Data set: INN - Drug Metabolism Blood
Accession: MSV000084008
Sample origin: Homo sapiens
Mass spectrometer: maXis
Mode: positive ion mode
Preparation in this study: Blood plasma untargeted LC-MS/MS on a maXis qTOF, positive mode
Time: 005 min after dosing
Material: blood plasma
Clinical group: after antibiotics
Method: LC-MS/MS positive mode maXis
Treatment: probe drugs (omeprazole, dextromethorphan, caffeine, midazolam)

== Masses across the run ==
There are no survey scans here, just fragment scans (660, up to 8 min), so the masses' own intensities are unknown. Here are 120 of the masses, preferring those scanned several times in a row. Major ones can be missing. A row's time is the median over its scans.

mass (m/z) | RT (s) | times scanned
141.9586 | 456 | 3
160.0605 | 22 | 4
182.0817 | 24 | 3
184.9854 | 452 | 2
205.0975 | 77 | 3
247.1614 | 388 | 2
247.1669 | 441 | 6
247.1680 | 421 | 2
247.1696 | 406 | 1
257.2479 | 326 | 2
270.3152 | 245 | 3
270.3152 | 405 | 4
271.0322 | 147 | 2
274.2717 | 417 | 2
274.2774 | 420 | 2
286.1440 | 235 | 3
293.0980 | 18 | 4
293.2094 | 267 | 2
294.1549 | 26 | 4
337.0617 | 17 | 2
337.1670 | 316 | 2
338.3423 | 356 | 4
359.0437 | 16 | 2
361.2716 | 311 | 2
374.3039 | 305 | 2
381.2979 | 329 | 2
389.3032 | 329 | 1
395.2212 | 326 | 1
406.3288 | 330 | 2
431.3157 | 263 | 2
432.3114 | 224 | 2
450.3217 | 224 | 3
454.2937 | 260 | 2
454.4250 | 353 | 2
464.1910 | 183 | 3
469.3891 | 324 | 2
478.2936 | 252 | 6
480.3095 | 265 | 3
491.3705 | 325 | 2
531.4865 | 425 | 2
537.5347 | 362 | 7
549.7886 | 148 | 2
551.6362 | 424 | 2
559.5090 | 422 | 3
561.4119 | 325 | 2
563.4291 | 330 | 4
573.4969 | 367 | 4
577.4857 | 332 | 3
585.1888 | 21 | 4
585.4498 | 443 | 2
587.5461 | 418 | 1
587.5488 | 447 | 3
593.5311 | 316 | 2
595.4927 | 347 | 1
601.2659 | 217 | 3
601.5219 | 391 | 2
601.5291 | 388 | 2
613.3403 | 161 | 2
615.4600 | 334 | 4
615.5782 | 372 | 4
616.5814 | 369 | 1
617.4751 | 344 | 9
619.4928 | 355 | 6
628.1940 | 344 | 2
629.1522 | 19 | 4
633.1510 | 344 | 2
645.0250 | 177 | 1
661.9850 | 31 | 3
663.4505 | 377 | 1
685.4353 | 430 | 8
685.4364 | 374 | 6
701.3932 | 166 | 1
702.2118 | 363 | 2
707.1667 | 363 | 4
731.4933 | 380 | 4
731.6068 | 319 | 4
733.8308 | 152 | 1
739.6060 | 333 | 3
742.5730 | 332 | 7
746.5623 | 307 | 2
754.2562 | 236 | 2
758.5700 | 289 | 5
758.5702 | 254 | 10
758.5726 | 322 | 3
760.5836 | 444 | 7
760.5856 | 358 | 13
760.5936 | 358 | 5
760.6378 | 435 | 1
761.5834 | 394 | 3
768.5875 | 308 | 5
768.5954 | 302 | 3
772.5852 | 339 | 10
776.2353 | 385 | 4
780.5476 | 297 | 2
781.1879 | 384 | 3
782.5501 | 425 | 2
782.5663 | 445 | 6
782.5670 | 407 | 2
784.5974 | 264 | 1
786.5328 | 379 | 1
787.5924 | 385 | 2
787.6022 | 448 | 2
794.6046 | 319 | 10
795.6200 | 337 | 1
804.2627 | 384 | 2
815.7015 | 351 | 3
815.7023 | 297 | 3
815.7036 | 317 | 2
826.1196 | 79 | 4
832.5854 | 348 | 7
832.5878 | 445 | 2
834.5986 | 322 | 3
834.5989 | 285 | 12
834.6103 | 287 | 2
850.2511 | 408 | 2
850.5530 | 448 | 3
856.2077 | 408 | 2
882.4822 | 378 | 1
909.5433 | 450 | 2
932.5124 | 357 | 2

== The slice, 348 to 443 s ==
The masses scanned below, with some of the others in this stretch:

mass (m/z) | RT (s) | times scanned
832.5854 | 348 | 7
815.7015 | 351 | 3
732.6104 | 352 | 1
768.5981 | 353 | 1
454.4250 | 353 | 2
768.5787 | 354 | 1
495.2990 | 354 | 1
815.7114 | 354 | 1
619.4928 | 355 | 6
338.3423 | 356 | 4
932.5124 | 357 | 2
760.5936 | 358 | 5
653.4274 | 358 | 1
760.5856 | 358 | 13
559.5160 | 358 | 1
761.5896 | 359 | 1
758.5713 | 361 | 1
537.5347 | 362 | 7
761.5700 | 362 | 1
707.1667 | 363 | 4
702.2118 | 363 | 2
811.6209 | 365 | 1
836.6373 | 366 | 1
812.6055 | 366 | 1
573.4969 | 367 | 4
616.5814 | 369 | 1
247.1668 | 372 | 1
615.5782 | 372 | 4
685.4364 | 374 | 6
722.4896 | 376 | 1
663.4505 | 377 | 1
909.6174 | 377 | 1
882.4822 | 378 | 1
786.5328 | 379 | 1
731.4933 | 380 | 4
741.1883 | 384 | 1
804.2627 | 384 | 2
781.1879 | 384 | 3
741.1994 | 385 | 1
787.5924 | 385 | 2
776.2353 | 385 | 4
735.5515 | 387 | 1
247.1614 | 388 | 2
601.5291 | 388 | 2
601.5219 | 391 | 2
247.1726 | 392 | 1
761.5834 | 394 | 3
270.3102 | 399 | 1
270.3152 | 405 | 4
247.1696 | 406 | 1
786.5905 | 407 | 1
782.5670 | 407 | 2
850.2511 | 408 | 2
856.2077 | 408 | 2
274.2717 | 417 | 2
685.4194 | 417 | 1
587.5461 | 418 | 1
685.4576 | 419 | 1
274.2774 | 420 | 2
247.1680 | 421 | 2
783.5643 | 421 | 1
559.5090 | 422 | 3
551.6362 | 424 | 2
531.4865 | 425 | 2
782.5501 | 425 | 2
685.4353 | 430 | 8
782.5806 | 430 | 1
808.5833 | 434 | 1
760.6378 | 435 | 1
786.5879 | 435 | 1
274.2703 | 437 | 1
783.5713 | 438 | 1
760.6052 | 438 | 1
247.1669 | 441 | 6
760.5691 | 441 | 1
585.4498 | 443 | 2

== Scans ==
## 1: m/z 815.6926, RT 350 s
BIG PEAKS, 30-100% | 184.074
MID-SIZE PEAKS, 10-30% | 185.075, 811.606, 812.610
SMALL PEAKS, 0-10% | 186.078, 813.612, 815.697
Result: Tentative composition C47H96N2O6P+. This scan alone may not settle the call.

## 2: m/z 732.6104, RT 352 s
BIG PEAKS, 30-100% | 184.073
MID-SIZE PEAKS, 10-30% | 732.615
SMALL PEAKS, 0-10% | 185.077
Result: Tentative composition C41H84N2O6P+. The selected precursor is its M+1 isotope peak.

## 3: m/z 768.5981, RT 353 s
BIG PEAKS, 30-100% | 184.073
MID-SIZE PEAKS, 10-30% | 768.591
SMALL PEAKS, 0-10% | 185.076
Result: A weak lead: PC O-36:4, C44H82NO7P, [M+H]+.
Peak assignments:
m/z 768.591 C44H83NO7P+ (precursor)
m/z 184.073 C5H15NO4P+

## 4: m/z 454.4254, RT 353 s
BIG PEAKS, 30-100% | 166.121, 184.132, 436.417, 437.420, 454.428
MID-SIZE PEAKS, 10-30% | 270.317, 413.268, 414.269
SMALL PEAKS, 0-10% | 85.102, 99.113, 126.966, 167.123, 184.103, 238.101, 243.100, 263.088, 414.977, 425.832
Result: Tentatively 10-(octadecylamino)-10-oxodecanoic acid, CCCCCCCCCCCCCCCCCCNC(=O)CCCCCCCCC(=O)O or a related isomer (C28H55NO3, [M+H]+). Likely class: Fatty Acyls.
Peak assignments:
m/z 454.428 C28H56NO3+ (precursor)
m/z 436.417 C28H54NO2+
m/z 270.317 C18H40N+
m/z 184.132 C10H18NO2+
m/z 166.121 C10H16NO+
m/z 85.102 C6H13+

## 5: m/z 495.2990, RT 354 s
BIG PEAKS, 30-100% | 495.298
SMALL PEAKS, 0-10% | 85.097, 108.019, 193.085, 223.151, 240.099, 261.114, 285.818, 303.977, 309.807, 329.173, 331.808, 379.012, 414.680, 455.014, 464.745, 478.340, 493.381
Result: Composition C29H45NaO3P+; not identified further. This ion alone may not settle the call.

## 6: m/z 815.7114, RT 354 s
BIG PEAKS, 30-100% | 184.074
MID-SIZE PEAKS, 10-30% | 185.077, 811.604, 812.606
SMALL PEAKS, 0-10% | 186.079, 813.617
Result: C47H96N2O6P+; most likely C47H95N2O6P as [M+H]+. No structure assigned.

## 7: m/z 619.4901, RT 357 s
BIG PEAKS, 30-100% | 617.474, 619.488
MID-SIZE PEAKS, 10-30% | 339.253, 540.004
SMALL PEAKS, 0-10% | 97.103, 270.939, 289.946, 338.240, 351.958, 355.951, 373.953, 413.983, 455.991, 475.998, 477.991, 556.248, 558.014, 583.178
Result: Tentative composition C36H68NaO6+. This ion alone may not settle the call.

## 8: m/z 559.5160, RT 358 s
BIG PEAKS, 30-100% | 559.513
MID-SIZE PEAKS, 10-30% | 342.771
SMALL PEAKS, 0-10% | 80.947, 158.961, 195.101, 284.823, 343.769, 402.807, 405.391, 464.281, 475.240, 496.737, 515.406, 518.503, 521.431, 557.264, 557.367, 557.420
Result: Tentative composition C34H68N2NaO2+. This ion alone may not settle the call.

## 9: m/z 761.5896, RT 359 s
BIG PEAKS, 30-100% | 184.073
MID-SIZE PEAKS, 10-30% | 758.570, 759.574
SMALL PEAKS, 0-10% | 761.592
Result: A weak lead: PC 34:1, C42H82NO8P, [M+H]+. The selected precursor is its M+1 isotope peak.

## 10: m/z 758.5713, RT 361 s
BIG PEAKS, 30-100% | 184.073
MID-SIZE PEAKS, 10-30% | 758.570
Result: A weak lead: PC 34:2, C42H80NO8P, [M+H]+.
Peak assignments:
m/z 758.570 C42H81NO8P+ (precursor)
m/z 184.073 C5H15NO4P+

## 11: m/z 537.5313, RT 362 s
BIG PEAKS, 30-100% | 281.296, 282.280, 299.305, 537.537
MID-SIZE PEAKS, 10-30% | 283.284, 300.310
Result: Tentatively N-[2-(hexadecanoylamino)ethyl]hexadecanamide, CCCCCCCCCCCCCCCC(=O)NCCNC(=O)CCCCCCCCCCCCCCC or a related isomer (C34H68N2O2, [M+H]+). Likely class: Fatty Acyls.
Peak assignments:
m/z 537.537 C34H69N2O2+ (precursor)
m/z 299.305 C18H39N2O+
m/z 282.280 C18H36NO+
m/z 281.296 C18H37N2+

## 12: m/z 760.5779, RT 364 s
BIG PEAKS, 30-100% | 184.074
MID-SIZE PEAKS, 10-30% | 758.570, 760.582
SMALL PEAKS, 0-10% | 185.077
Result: A weak lead: PC 34:1, C42H82NO8P, [M+H]+. This scan alone may not settle the call.

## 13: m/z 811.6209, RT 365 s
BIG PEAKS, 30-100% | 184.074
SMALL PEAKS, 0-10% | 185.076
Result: Tentative composition C46H88N2O7P+.

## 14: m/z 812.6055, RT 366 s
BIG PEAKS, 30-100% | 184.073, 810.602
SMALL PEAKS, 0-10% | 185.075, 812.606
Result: A weak lead: PC 38:4, C46H84NO8P, [M+H]+. The selected precursor is its M+2 isotope peak.

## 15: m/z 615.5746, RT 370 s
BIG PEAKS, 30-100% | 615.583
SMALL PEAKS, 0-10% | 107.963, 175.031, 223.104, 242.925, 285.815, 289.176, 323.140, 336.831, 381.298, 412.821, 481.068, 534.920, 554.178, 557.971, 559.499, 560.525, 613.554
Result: Tentative composition C38H76N2NaO2+. This ion alone may not settle the call.

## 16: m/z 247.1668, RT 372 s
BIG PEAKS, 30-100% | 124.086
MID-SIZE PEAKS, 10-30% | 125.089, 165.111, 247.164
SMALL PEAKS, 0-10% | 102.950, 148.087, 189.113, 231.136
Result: Tentative composition C12H19N6+. This scan alone may not settle the call.
Peak assignments:
m/z 247.164 C12H19N6+ (precursor)
m/z 231.136 C11H15N6+
m/z 189.113 C10H13N4+
m/z 148.087 C8H10N3+
m/z 124.086 C6H10N3+

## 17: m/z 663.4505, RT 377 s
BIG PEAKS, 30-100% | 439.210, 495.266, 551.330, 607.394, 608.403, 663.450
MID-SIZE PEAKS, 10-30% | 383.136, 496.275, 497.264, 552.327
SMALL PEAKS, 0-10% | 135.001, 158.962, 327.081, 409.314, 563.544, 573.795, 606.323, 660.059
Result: Tentatively Tris(2,4-di-tert-butylphenyl)phosphate, CC(C)(C)c1ccc(OP(=O)(Oc2ccc(C(C)(C)C)cc2C(C)(C)C)Oc2ccc(C(C)(C)C)cc2C(C)(C)C)c(C(C)(C)C)c1 or a related isomer (C42H63O4P, [M+H]+). This scan alone may not settle the call.
Possible structures for C42H63O4P [M+H]+ (probability):
0.36 Tris(2,4-di-tert-butylphenyl)phosphate, CC(C)(C)c1ccc(OP(=O)(Oc2ccc(C(C)(C)C)cc2C(C)(C)C)Oc2ccc(C(C)(C)C)cc2C(C)(C)C)c(C(C)(C)C)c1
0.64 something else
Peak assignments:
m/z 663.450 C42H64O4P+ (precursor)
m/z 607.394 C38H56O4P+
m/z 551.330 C34H48O4P+
m/z 495.266 C30H40O4P+

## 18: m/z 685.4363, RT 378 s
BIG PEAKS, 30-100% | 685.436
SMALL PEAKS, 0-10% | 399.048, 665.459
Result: Elutes with scan 17, and together they fit one molecule, C42H63O4P, as [M+H]+ there and [M+Na]+ here. So this ion is probably C42H63NaO4P+.

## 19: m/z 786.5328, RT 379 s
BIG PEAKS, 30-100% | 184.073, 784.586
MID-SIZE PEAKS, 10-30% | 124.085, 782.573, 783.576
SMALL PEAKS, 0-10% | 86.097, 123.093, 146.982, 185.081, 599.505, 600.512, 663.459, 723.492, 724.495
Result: C42H77NO10P+; most likely C42H76NO10P as [M+H]+. No structure assigned.

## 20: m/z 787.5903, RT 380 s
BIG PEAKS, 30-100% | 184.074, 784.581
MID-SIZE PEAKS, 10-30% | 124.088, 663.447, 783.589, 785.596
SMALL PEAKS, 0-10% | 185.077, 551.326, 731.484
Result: Tentative composition C43H84N2O8P+.

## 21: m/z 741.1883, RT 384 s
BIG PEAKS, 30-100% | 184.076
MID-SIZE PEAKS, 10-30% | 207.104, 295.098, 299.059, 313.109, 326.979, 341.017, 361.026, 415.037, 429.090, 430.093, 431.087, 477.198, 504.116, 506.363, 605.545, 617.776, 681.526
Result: Likely siloxane background ion. This scan alone may not settle the call.

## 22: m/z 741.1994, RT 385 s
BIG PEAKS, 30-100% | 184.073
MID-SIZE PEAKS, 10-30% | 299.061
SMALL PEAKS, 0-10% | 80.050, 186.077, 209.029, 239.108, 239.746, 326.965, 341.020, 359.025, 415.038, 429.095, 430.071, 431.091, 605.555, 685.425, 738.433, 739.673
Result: Likely siloxane background ion. This scan alone may not settle the call.

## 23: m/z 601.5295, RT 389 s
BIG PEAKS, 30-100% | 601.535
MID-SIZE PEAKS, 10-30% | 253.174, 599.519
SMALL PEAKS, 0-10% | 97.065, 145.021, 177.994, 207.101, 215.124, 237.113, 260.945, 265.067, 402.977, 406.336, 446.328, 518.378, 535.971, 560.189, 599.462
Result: Formula candidates: C36H74O4P+, score 0.11.

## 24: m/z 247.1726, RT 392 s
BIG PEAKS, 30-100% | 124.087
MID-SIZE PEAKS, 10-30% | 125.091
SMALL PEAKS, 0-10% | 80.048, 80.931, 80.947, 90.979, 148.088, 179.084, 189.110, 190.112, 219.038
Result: Tentative composition C16H23O2+. This scan alone may not settle the call.

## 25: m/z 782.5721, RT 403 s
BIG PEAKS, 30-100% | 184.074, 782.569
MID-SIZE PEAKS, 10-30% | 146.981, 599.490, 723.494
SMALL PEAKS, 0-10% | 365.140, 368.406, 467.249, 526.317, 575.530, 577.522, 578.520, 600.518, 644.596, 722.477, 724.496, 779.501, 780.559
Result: Tentative composition C44H81NO8P+. Likely class: Glycerophospholipids.
Peak assignments:
m/z 782.569 C44H81NO8P+ (precursor)
m/z 724.496 C40H71NO8P+
m/z 723.494 C41H72O8P+
m/z 577.522 C37H69O4+

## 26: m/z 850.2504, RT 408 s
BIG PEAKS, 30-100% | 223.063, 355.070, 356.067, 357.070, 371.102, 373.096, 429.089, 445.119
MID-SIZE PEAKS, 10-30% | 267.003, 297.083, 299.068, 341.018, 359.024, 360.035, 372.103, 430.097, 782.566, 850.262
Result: Likely siloxane background ion.

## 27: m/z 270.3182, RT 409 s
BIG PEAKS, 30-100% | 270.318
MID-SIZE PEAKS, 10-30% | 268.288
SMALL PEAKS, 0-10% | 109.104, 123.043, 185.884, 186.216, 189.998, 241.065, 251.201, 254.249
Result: Tentative composition C18H40N+. This scan alone may not settle the call.

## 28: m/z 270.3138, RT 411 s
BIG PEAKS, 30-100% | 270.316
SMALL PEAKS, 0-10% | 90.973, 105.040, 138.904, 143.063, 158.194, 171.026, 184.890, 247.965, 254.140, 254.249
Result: Tentative composition C18H40N+. This scan alone may not settle the call.

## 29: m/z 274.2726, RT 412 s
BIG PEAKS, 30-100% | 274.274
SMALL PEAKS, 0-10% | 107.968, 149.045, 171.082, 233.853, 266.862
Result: Tentative composition C16H36NO2+. This scan alone may not settle the call.

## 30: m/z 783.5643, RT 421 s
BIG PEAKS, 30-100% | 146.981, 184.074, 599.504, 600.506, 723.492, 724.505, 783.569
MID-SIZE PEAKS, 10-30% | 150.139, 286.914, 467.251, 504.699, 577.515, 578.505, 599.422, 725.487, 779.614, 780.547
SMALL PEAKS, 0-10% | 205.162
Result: Tentative composition C43H80N2O8P+.
Peak assignments:
m/z 783.569 C43H80N2O8P+ (precursor)
m/z 725.487 C39H70N2O8P+
m/z 723.492 C41H72O8P+

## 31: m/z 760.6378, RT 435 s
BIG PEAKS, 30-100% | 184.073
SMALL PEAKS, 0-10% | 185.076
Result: A weak lead: SM 38:1;O2, C43H87N2O6P, [M+H]+. The selected precursor is its M+1 isotope peak.

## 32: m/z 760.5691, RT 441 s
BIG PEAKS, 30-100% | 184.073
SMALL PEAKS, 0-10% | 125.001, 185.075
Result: A weak lead: PC 34:2, C42H80NO8P, [M+H]+. The selected precursor is its M+2 isotope peak.

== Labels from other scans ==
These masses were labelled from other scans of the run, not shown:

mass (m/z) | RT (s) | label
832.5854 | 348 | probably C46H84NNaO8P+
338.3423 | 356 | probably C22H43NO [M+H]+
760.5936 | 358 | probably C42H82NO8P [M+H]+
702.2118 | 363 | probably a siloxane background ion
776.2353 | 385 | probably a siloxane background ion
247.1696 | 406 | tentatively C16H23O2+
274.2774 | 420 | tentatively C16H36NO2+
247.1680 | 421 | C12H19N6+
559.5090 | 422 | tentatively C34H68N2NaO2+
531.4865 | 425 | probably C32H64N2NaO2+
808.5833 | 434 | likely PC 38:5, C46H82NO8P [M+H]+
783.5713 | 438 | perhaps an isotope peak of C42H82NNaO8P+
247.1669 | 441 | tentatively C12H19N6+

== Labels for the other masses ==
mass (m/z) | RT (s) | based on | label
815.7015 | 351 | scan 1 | tentatively C47H96N2O6P+
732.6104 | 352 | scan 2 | perhaps an isotope peak of C41H84N2O6P+
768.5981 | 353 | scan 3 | tentatively PC O-36:4, C44H82NO7P [M+H]+
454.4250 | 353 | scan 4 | tentatively 10-(octadecylamino)-10-oxodecanoic acid or an isomer, C28H55NO3 [M+H]+, usually a lab contaminant
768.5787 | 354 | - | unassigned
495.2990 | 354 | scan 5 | probably C29H45NaO3P+
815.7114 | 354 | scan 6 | probably C47H95N2O6P [M+H]+
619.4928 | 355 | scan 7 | tentatively C36H68NaO6+
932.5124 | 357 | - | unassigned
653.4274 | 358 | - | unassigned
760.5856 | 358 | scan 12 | tentatively PC 34:1, C42H82NO8P [M+H]+
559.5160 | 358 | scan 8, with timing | probably [M+Na]+ of the molecule that gives 537.5347 (tentatively N-[2-(hexadecanoylamino)ethyl]hexadecanamide or an isomer), usually a lab contaminant
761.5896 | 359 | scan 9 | perhaps an isotope peak of C42H83NO8P+
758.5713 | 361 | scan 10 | tentatively PC 34:2, C42H80NO8P [M+H]+
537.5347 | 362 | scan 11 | tentatively N-[2-(hexadecanoylamino)ethyl]hexadecanamide or an isomer, C34H68N2O2 [M+H]+, usually a lab contaminant
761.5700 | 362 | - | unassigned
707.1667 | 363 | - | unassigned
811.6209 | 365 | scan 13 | tentatively C46H88N2O7P+
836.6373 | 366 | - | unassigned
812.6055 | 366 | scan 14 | perhaps an isotope peak of C46H85NO8P+
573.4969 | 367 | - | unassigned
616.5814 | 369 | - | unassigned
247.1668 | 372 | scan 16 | tentatively C12H19N6+
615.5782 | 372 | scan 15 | tentatively C38H76N2NaO2+
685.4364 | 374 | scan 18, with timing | probably [M+Na]+ of the molecule that gives 663.4505 (tentatively Tris(2,4-di-tert-butylphenyl)phosphate or an isomer), usually a lab contaminant
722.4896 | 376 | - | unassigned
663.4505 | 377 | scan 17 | tentatively Tris(2,4-di-tert-butylphenyl)phosphate or an isomer, C42H63O4P [M+H]+, usually a lab contaminant
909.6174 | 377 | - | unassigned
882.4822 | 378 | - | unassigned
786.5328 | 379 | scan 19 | probably C42H76NO10P [M+H]+
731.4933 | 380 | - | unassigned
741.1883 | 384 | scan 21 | probably a siloxane background ion
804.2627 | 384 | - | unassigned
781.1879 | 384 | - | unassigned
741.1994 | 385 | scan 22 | probably a siloxane background ion
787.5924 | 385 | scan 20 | tentatively C43H84N2O8P+
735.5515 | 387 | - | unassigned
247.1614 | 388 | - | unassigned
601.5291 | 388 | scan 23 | unassigned
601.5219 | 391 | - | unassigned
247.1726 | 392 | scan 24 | tentatively C16H23O2+
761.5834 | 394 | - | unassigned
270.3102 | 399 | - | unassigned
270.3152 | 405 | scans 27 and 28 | tentatively C18H40N+
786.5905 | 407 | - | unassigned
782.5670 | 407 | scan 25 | tentatively C44H81NO8P+
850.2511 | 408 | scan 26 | probably a siloxane background ion
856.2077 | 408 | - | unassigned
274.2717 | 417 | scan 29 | tentatively C16H36NO2+
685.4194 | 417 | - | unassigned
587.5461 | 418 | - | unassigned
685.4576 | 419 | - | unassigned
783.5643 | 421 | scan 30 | tentatively C43H80N2O8P+
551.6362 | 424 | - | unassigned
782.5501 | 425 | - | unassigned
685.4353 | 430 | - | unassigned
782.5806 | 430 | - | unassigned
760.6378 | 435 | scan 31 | perhaps an isotope peak of C43H88N2O6P+
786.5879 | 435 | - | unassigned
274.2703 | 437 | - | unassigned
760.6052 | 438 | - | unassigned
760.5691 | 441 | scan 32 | perhaps an isotope peak of C42H81NO8P+
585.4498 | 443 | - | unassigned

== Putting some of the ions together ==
- At 362 s, 2 masses probably come from one molecule, tentatively N-[2-(hexadecanoylamino)ethyl]hexadecanamide or an isomer (C34H68N2O2), usually a lab contaminant: 537.5347 [M+H]+ and 559.5160 [M+Na]+.
- At 377 s, 2 masses probably come from one molecule, tentatively Tris(2,4-di-tert-butylphenyl)phosphate or an isomer (C42H63O4P), usually a lab contaminant: 663.4505 [M+H]+ and 685.4364 [M+Na]+.